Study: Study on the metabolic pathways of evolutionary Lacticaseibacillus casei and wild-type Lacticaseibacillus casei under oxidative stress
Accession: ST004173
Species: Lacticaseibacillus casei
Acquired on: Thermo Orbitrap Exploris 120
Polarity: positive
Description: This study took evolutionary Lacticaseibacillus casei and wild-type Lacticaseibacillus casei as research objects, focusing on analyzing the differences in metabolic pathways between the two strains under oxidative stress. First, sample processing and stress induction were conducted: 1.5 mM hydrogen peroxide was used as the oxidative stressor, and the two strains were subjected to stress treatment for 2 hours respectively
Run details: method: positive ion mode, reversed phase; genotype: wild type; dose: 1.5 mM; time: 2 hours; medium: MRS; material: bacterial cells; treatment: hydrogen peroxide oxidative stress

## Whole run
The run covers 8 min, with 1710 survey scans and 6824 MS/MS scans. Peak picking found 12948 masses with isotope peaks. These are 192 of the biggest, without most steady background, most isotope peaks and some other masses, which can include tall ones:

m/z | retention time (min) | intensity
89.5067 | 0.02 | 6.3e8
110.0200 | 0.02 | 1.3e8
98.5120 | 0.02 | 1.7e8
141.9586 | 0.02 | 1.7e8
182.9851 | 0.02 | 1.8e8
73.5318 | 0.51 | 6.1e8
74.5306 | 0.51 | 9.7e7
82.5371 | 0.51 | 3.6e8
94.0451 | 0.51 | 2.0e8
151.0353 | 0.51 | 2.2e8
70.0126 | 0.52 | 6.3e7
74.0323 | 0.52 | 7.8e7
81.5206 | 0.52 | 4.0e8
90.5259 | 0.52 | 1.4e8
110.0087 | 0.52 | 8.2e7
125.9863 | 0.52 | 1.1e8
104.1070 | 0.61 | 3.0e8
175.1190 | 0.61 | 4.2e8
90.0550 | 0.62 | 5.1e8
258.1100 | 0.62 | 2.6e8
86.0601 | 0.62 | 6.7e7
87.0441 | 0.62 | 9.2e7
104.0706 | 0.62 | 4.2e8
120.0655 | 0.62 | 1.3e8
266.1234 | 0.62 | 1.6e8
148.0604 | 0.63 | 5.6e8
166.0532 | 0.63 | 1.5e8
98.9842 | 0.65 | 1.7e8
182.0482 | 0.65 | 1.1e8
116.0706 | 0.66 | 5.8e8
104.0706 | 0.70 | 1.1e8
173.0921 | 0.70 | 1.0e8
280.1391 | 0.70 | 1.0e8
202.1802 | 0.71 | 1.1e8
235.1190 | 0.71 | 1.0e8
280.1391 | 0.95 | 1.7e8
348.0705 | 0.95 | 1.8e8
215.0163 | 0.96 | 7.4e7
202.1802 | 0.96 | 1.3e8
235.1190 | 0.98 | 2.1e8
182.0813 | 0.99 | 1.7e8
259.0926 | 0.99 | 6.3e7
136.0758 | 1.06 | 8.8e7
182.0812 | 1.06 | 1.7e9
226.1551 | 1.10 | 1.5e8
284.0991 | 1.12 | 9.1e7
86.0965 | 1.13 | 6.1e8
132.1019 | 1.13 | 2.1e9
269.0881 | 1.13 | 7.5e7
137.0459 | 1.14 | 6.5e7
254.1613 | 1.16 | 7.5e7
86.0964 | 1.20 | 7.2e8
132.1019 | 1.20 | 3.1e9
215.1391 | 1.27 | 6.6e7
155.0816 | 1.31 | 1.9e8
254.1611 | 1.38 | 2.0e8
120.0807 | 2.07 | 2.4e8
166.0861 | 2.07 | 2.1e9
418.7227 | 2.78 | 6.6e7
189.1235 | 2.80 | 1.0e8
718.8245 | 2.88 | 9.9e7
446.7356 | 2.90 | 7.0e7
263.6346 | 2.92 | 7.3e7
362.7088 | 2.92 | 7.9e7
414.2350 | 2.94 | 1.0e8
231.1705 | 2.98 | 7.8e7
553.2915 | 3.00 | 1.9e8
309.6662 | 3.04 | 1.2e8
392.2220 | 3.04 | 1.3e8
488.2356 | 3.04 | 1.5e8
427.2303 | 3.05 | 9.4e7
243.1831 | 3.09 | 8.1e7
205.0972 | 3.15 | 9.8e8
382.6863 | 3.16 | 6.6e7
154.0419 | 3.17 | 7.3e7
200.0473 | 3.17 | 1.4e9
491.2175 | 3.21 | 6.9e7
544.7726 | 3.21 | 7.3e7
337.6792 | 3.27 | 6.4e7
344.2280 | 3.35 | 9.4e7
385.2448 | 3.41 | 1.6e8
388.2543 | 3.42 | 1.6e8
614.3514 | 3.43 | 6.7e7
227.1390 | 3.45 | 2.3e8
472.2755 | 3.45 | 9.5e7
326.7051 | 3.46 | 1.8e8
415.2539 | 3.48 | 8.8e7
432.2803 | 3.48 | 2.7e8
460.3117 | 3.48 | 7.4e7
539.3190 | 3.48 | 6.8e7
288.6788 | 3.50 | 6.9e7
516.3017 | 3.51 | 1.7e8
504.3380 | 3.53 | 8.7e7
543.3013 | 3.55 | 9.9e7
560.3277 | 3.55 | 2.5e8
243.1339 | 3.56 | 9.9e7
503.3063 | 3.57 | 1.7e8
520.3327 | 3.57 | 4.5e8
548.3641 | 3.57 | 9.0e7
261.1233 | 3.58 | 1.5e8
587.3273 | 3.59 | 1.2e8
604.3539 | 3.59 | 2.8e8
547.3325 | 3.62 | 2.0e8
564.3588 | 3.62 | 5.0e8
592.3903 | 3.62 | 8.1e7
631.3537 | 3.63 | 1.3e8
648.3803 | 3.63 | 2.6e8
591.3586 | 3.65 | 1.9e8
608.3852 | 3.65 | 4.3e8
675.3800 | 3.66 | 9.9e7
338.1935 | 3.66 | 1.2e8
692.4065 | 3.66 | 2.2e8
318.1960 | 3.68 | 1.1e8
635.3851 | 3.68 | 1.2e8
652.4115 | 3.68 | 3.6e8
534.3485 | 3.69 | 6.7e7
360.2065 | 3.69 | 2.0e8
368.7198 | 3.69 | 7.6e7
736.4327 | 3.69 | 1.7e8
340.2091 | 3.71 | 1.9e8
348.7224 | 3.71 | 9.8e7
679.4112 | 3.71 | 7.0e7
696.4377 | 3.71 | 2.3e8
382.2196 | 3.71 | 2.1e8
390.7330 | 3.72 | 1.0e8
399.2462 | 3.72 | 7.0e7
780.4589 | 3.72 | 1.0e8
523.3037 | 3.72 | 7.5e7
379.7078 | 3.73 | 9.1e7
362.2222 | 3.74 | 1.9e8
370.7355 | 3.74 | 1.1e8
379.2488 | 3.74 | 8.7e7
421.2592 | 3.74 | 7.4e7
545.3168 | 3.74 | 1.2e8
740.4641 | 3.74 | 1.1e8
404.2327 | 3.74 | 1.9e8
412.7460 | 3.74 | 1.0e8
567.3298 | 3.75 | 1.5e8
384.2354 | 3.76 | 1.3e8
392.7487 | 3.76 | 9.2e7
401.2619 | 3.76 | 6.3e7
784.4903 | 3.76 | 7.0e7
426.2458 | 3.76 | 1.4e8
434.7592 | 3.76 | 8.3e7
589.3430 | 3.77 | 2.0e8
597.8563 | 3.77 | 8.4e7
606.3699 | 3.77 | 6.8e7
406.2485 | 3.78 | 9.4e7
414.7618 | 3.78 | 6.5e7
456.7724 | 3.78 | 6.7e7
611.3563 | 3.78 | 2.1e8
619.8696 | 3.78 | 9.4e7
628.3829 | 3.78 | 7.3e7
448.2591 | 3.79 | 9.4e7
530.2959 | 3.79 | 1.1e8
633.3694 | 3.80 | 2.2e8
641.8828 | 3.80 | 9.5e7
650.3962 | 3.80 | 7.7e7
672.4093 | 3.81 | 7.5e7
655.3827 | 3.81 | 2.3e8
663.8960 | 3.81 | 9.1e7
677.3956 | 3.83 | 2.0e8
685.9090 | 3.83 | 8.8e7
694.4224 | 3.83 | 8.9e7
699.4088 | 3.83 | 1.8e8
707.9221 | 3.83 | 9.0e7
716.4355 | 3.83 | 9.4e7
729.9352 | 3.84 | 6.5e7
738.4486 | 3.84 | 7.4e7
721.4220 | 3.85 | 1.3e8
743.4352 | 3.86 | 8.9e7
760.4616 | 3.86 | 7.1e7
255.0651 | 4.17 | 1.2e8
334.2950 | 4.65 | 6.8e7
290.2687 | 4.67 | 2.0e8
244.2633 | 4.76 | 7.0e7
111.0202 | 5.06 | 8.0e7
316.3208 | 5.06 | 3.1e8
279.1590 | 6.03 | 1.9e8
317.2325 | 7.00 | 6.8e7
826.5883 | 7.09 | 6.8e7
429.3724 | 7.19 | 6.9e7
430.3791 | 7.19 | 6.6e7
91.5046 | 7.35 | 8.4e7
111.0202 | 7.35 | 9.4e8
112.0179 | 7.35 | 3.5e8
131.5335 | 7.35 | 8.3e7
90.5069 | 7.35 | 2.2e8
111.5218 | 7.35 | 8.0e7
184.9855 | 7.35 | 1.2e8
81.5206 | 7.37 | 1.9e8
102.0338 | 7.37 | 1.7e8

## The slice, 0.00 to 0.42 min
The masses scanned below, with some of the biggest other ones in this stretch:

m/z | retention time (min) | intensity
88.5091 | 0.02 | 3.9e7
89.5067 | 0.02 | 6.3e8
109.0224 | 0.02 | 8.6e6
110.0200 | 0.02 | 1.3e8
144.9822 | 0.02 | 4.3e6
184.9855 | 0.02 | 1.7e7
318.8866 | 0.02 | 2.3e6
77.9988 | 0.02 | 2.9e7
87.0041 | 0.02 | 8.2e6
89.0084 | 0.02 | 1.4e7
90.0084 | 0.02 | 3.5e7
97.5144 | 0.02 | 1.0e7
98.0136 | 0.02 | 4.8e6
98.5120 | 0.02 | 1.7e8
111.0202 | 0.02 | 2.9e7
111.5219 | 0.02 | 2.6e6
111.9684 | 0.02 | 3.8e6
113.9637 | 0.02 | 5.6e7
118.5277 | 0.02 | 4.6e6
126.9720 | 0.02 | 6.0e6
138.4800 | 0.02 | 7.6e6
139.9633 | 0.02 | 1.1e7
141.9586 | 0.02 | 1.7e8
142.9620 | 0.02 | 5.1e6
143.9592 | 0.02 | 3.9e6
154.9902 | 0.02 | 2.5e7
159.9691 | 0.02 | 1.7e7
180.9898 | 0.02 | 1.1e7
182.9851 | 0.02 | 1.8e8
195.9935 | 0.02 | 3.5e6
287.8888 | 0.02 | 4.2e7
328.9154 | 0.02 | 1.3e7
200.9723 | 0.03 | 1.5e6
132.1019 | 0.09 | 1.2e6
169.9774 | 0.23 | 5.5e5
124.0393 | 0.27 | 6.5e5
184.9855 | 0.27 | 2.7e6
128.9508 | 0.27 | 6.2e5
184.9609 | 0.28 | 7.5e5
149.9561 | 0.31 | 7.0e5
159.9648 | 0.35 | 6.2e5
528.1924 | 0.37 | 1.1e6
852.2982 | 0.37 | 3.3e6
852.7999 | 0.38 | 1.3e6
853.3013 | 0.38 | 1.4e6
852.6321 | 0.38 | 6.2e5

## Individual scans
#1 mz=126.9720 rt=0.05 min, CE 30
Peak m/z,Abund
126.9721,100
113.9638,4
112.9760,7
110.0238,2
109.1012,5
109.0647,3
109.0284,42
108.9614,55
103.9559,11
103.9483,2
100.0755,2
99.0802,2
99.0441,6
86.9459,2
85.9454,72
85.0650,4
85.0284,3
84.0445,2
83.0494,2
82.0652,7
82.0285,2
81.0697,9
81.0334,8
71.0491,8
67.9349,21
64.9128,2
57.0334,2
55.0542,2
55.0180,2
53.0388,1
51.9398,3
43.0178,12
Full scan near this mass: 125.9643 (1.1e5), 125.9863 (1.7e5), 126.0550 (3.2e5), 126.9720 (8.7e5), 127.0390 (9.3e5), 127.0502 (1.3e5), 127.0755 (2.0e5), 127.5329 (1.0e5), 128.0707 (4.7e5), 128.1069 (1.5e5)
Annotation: Reads as metal adduct ion. The spectrum may be mixed.

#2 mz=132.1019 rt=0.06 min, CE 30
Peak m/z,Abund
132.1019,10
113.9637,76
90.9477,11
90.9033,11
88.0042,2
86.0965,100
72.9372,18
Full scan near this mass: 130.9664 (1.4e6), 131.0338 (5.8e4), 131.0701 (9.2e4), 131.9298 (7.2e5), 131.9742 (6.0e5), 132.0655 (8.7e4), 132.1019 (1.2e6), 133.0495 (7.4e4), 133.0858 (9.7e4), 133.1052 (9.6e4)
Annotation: Tentatively Leucine, CC(C)CC(N)C(=O)O or a related isomer (C6H13NO2, [M+H]+). The spectrum may be mixed.

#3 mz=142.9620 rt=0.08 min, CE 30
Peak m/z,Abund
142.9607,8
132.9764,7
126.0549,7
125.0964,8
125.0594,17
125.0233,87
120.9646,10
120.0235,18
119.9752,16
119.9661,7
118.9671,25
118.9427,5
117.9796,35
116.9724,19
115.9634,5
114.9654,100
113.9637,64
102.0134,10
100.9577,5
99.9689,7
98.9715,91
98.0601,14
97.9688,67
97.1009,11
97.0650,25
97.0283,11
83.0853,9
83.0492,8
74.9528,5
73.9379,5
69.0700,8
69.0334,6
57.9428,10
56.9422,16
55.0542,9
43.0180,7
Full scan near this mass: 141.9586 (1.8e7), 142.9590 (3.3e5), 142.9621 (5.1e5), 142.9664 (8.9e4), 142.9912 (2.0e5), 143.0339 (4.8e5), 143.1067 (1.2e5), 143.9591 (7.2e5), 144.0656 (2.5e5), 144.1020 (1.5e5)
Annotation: Losses from the precursor: CO2 to 98.9715. The spectrum may be mixed.

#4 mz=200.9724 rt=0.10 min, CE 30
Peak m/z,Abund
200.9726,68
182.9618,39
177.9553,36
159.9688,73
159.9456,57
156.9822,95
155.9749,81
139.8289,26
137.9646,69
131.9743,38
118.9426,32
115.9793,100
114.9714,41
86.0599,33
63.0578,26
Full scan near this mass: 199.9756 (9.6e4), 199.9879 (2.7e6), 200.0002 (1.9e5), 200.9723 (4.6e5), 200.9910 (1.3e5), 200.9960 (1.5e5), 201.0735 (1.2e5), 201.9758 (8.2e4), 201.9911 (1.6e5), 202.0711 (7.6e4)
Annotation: Reads as inorganic or metal-containing ion. The spectrum may be mixed.

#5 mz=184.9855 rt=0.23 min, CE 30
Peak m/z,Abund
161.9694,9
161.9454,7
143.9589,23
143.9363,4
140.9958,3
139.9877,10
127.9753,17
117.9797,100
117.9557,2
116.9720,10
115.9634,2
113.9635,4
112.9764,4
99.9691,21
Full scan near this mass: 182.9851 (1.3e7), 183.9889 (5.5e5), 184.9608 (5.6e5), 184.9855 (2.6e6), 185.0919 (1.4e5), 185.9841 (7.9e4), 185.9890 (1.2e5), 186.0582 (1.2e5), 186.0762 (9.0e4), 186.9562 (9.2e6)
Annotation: Reads as inorganic or metal-containing ion.

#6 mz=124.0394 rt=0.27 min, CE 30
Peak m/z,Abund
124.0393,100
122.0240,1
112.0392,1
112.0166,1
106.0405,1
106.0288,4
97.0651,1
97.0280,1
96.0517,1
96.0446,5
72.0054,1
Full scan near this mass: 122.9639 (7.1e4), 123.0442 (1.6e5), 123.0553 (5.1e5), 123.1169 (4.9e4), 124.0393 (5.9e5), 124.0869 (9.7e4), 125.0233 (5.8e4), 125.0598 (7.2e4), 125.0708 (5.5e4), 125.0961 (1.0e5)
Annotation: Tentatively Picolinic acid, O=C(O)c1ccccn1 (C6H5NO2, [M+H]+). Class: Pyridines and derivatives.
Peaks:
96.0446: C5H6NO+ loss of CO
97.0280: C5H5O2+ loss of HCN
106.0288: C6H4NO+ loss of H2O
124.0393: C6H6NO2+ (precursor)
Chance of each structure for C6H5NO2 [M+H]+:
0.52 Picolinic acid, O=C(O)c1ccccn1
0.48 not listed

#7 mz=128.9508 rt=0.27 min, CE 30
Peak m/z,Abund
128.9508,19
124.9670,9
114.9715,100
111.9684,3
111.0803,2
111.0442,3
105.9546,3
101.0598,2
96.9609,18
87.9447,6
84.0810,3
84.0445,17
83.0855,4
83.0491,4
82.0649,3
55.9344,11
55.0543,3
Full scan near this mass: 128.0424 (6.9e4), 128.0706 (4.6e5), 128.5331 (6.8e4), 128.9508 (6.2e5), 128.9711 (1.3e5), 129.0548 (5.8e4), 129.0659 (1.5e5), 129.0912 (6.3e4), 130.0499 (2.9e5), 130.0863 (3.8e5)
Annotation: Reads as iron adduct ion (FeC2H3NO2+).

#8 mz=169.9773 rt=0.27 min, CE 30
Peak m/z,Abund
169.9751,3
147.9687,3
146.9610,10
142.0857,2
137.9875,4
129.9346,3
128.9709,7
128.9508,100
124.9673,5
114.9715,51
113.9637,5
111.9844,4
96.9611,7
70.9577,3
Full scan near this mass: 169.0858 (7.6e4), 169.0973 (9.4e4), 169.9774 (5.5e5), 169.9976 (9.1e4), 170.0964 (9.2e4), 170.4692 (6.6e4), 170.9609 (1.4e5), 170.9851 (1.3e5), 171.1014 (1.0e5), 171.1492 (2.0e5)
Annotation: Reads as inorganic or metal-containing ion.

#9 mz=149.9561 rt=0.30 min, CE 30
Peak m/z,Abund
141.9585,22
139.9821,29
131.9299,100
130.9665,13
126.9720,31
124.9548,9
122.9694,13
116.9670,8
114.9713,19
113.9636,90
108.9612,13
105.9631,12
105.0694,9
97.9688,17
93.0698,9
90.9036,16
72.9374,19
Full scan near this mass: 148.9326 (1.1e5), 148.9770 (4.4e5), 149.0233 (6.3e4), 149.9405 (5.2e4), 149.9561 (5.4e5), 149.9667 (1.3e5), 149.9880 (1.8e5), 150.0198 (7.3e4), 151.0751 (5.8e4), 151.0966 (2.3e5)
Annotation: Reads as inorganic or metal-containing ion.

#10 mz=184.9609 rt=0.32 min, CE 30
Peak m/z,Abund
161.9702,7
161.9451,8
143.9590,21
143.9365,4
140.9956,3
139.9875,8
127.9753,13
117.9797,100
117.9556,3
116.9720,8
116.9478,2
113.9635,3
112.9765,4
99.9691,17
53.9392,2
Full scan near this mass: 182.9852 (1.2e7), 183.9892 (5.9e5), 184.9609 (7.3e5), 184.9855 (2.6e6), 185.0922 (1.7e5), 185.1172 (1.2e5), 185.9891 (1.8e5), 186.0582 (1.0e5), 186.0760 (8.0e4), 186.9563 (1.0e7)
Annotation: Reads as inorganic or metal-containing ion. The spectrum may be mixed.

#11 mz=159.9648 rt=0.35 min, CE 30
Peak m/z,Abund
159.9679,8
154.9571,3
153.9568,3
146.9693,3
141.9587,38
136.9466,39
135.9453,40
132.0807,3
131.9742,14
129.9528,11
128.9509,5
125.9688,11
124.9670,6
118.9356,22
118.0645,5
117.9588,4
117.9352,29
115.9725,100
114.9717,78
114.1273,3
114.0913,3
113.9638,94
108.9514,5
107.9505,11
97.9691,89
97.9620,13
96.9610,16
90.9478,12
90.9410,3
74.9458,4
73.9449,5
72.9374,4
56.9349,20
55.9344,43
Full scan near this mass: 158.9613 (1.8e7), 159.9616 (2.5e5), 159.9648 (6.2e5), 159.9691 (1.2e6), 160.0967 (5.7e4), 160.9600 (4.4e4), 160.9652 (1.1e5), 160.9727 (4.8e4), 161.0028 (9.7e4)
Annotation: Reads as inorganic or metal-containing ion. The spectrum may be mixed.

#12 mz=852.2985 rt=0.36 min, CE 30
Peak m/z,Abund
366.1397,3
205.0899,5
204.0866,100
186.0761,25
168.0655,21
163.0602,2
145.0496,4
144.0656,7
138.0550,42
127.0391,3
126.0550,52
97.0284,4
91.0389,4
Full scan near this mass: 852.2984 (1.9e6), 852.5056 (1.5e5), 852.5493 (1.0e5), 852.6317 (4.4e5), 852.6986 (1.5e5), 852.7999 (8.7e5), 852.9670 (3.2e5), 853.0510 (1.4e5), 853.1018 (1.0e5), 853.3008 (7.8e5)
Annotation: Tentatively 3-Man4GlcNAc, CC(=O)NC1C(O)OC(CO)C(OC2OC(CO)C(O)C(OC3OC(CO)C(O)C(O)C3OC3OC(CO)C(O)C(O)C3OC3OC(CO)C(O)C(O)C3O)C2O)C1O or a related isomer (C32H55NO26, [M+H-H2O]+). Class: Organooxygen compounds. The spectrum may be mixed.
Peaks:
126.0550: C6H8NO2+
138.0550: C7H8NO2+
144.0656: C6H10NO3+
168.0655: C8H10NO3+
186.0761: C8H12NO4+
204.0866: C8H14NO5+

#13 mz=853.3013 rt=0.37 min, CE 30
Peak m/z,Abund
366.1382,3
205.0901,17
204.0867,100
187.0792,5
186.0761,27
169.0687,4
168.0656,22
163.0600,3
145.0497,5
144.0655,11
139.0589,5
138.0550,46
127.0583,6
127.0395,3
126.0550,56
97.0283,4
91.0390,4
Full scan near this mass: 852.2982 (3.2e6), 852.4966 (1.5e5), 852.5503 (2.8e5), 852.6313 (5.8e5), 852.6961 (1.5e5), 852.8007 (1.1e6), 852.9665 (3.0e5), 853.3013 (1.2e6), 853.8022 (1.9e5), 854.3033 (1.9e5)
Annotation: Tentatively 3-Man4GlcNAc, CC(=O)NC1C(O)OC(CO)C(OC2OC(CO)C(O)C(OC3OC(CO)C(O)C(O)C3OC3OC(CO)C(O)C(O)C3OC3OC(CO)C(O)C(O)C3O)C2O)C1O or a related isomer (C32H55NO26, [M+H-H2O]+). Class: Organooxygen compounds. What was isolated is the M+1 isotope of that ion. The spectrum may be mixed.

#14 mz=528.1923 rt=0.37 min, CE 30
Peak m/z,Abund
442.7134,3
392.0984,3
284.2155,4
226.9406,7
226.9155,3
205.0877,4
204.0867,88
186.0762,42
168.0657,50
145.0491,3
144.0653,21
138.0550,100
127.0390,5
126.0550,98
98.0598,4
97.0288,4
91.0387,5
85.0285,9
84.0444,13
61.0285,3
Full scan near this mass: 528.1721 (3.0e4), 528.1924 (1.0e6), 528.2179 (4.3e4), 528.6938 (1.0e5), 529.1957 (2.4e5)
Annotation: Tentatively beta-Galp-(1->4)-Glcp-(1->3)-GalpNAc, CC(=O)NC1C(O)OC(CO)C(O)C1OC1OC(CO)C(OC2OC(CO)C(O)C(O)C2O)C(O)C1O or a related isomer (C20H35NO16, [M+H-H2O]+). Class: Organooxygen compounds.
Peaks:
84.0444: C4H6NO+
85.0285: C4H5O2+
91.0387: C3H7O3+
98.0598: C5H8NO+
126.0550: C6H8NO2+
127.0390: C6H7O3+
138.0550: C7H8NO2+
144.0653: C6H10NO3+
168.0657: C8H10NO3+
186.0762: C8H12NO4+
204.0867: C8H14NO5+

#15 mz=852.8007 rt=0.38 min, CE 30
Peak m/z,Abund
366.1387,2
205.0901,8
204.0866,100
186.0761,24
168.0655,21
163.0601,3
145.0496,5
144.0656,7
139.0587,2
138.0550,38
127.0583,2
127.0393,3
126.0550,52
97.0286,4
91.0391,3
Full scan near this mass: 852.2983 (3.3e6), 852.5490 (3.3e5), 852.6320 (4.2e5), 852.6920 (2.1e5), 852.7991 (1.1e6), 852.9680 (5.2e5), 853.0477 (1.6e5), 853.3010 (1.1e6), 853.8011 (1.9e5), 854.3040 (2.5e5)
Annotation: Fragments with one fitting formula: 168.0655 C8H10NO3+, 144.0656 C6H10NO3+, 138.0550 C7H8NO2+, 126.0550 C6H8NO2+. The spectrum may be mixed.

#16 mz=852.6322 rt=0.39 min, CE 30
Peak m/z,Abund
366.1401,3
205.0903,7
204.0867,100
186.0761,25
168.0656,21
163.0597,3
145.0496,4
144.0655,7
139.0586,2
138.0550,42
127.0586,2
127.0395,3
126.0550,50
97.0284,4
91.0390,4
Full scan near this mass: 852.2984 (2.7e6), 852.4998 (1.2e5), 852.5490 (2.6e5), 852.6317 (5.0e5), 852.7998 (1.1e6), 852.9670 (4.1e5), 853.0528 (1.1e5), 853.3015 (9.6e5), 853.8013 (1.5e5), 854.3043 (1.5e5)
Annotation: Fragments with one fitting formula: 168.0656 C8H10NO3+, 144.0655 C6H10NO3+, 138.0550 C7H8NO2+, 126.0550 C6H8NO2+. The spectrum may be mixed.

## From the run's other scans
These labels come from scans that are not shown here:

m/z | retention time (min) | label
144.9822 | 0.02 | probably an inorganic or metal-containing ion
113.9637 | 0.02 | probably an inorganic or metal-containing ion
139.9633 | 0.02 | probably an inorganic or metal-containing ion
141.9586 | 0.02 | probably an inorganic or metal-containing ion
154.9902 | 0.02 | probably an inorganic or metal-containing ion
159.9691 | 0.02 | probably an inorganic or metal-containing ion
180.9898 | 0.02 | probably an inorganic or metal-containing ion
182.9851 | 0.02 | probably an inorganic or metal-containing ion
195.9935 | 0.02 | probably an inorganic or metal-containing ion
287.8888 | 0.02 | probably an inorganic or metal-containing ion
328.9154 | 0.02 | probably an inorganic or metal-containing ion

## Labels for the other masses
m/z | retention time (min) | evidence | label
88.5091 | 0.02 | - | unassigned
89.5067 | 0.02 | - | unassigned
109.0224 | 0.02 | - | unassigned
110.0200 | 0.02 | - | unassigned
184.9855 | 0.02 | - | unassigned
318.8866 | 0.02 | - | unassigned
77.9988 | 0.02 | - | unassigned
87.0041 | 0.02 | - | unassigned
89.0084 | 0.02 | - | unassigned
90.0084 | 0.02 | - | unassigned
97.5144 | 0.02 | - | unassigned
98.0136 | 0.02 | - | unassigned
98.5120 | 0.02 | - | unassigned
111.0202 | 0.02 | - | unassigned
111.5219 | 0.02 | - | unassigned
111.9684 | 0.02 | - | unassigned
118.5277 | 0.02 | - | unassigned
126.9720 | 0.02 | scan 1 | probably a metal adduct ion
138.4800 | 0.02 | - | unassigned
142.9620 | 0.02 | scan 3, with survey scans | probably an isotope peak of 141.9586
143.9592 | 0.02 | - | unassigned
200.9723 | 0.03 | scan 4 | probably an inorganic or metal-containing ion
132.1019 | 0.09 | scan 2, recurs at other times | tentatively Leucine or an isomer, C6H13NO2 [M+H]+ (the spectrum may be mixed) (perhaps background, or a peak's tail)
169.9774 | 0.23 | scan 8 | probably an inorganic or metal-containing ion
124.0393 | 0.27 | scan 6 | tentatively Picolinic acid, C6H5NO2 [M+H]+
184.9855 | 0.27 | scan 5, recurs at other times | probably an inorganic or metal-containing ion (perhaps background, or a peak's tail)
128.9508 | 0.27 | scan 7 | probably an iron adduct ion
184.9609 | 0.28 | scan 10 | probably an inorganic or metal-containing ion
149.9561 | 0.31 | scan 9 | probably an inorganic or metal-containing ion
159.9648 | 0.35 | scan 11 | probably an inorganic or metal-containing ion
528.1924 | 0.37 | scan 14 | tentatively beta-Galp-(1->4)-Glcp-(1->3)-GalpNAc or an isomer, C20H35NO16 [M+H-H2O]+
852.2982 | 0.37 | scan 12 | tentatively 3-Man4GlcNAc or an isomer, C32H55NO26 [M+H-H2O]+ (the spectrum may be mixed)
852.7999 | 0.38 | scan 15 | unassigned
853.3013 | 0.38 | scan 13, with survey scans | probably an isotope peak of 852.2982
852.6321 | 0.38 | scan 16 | unassigned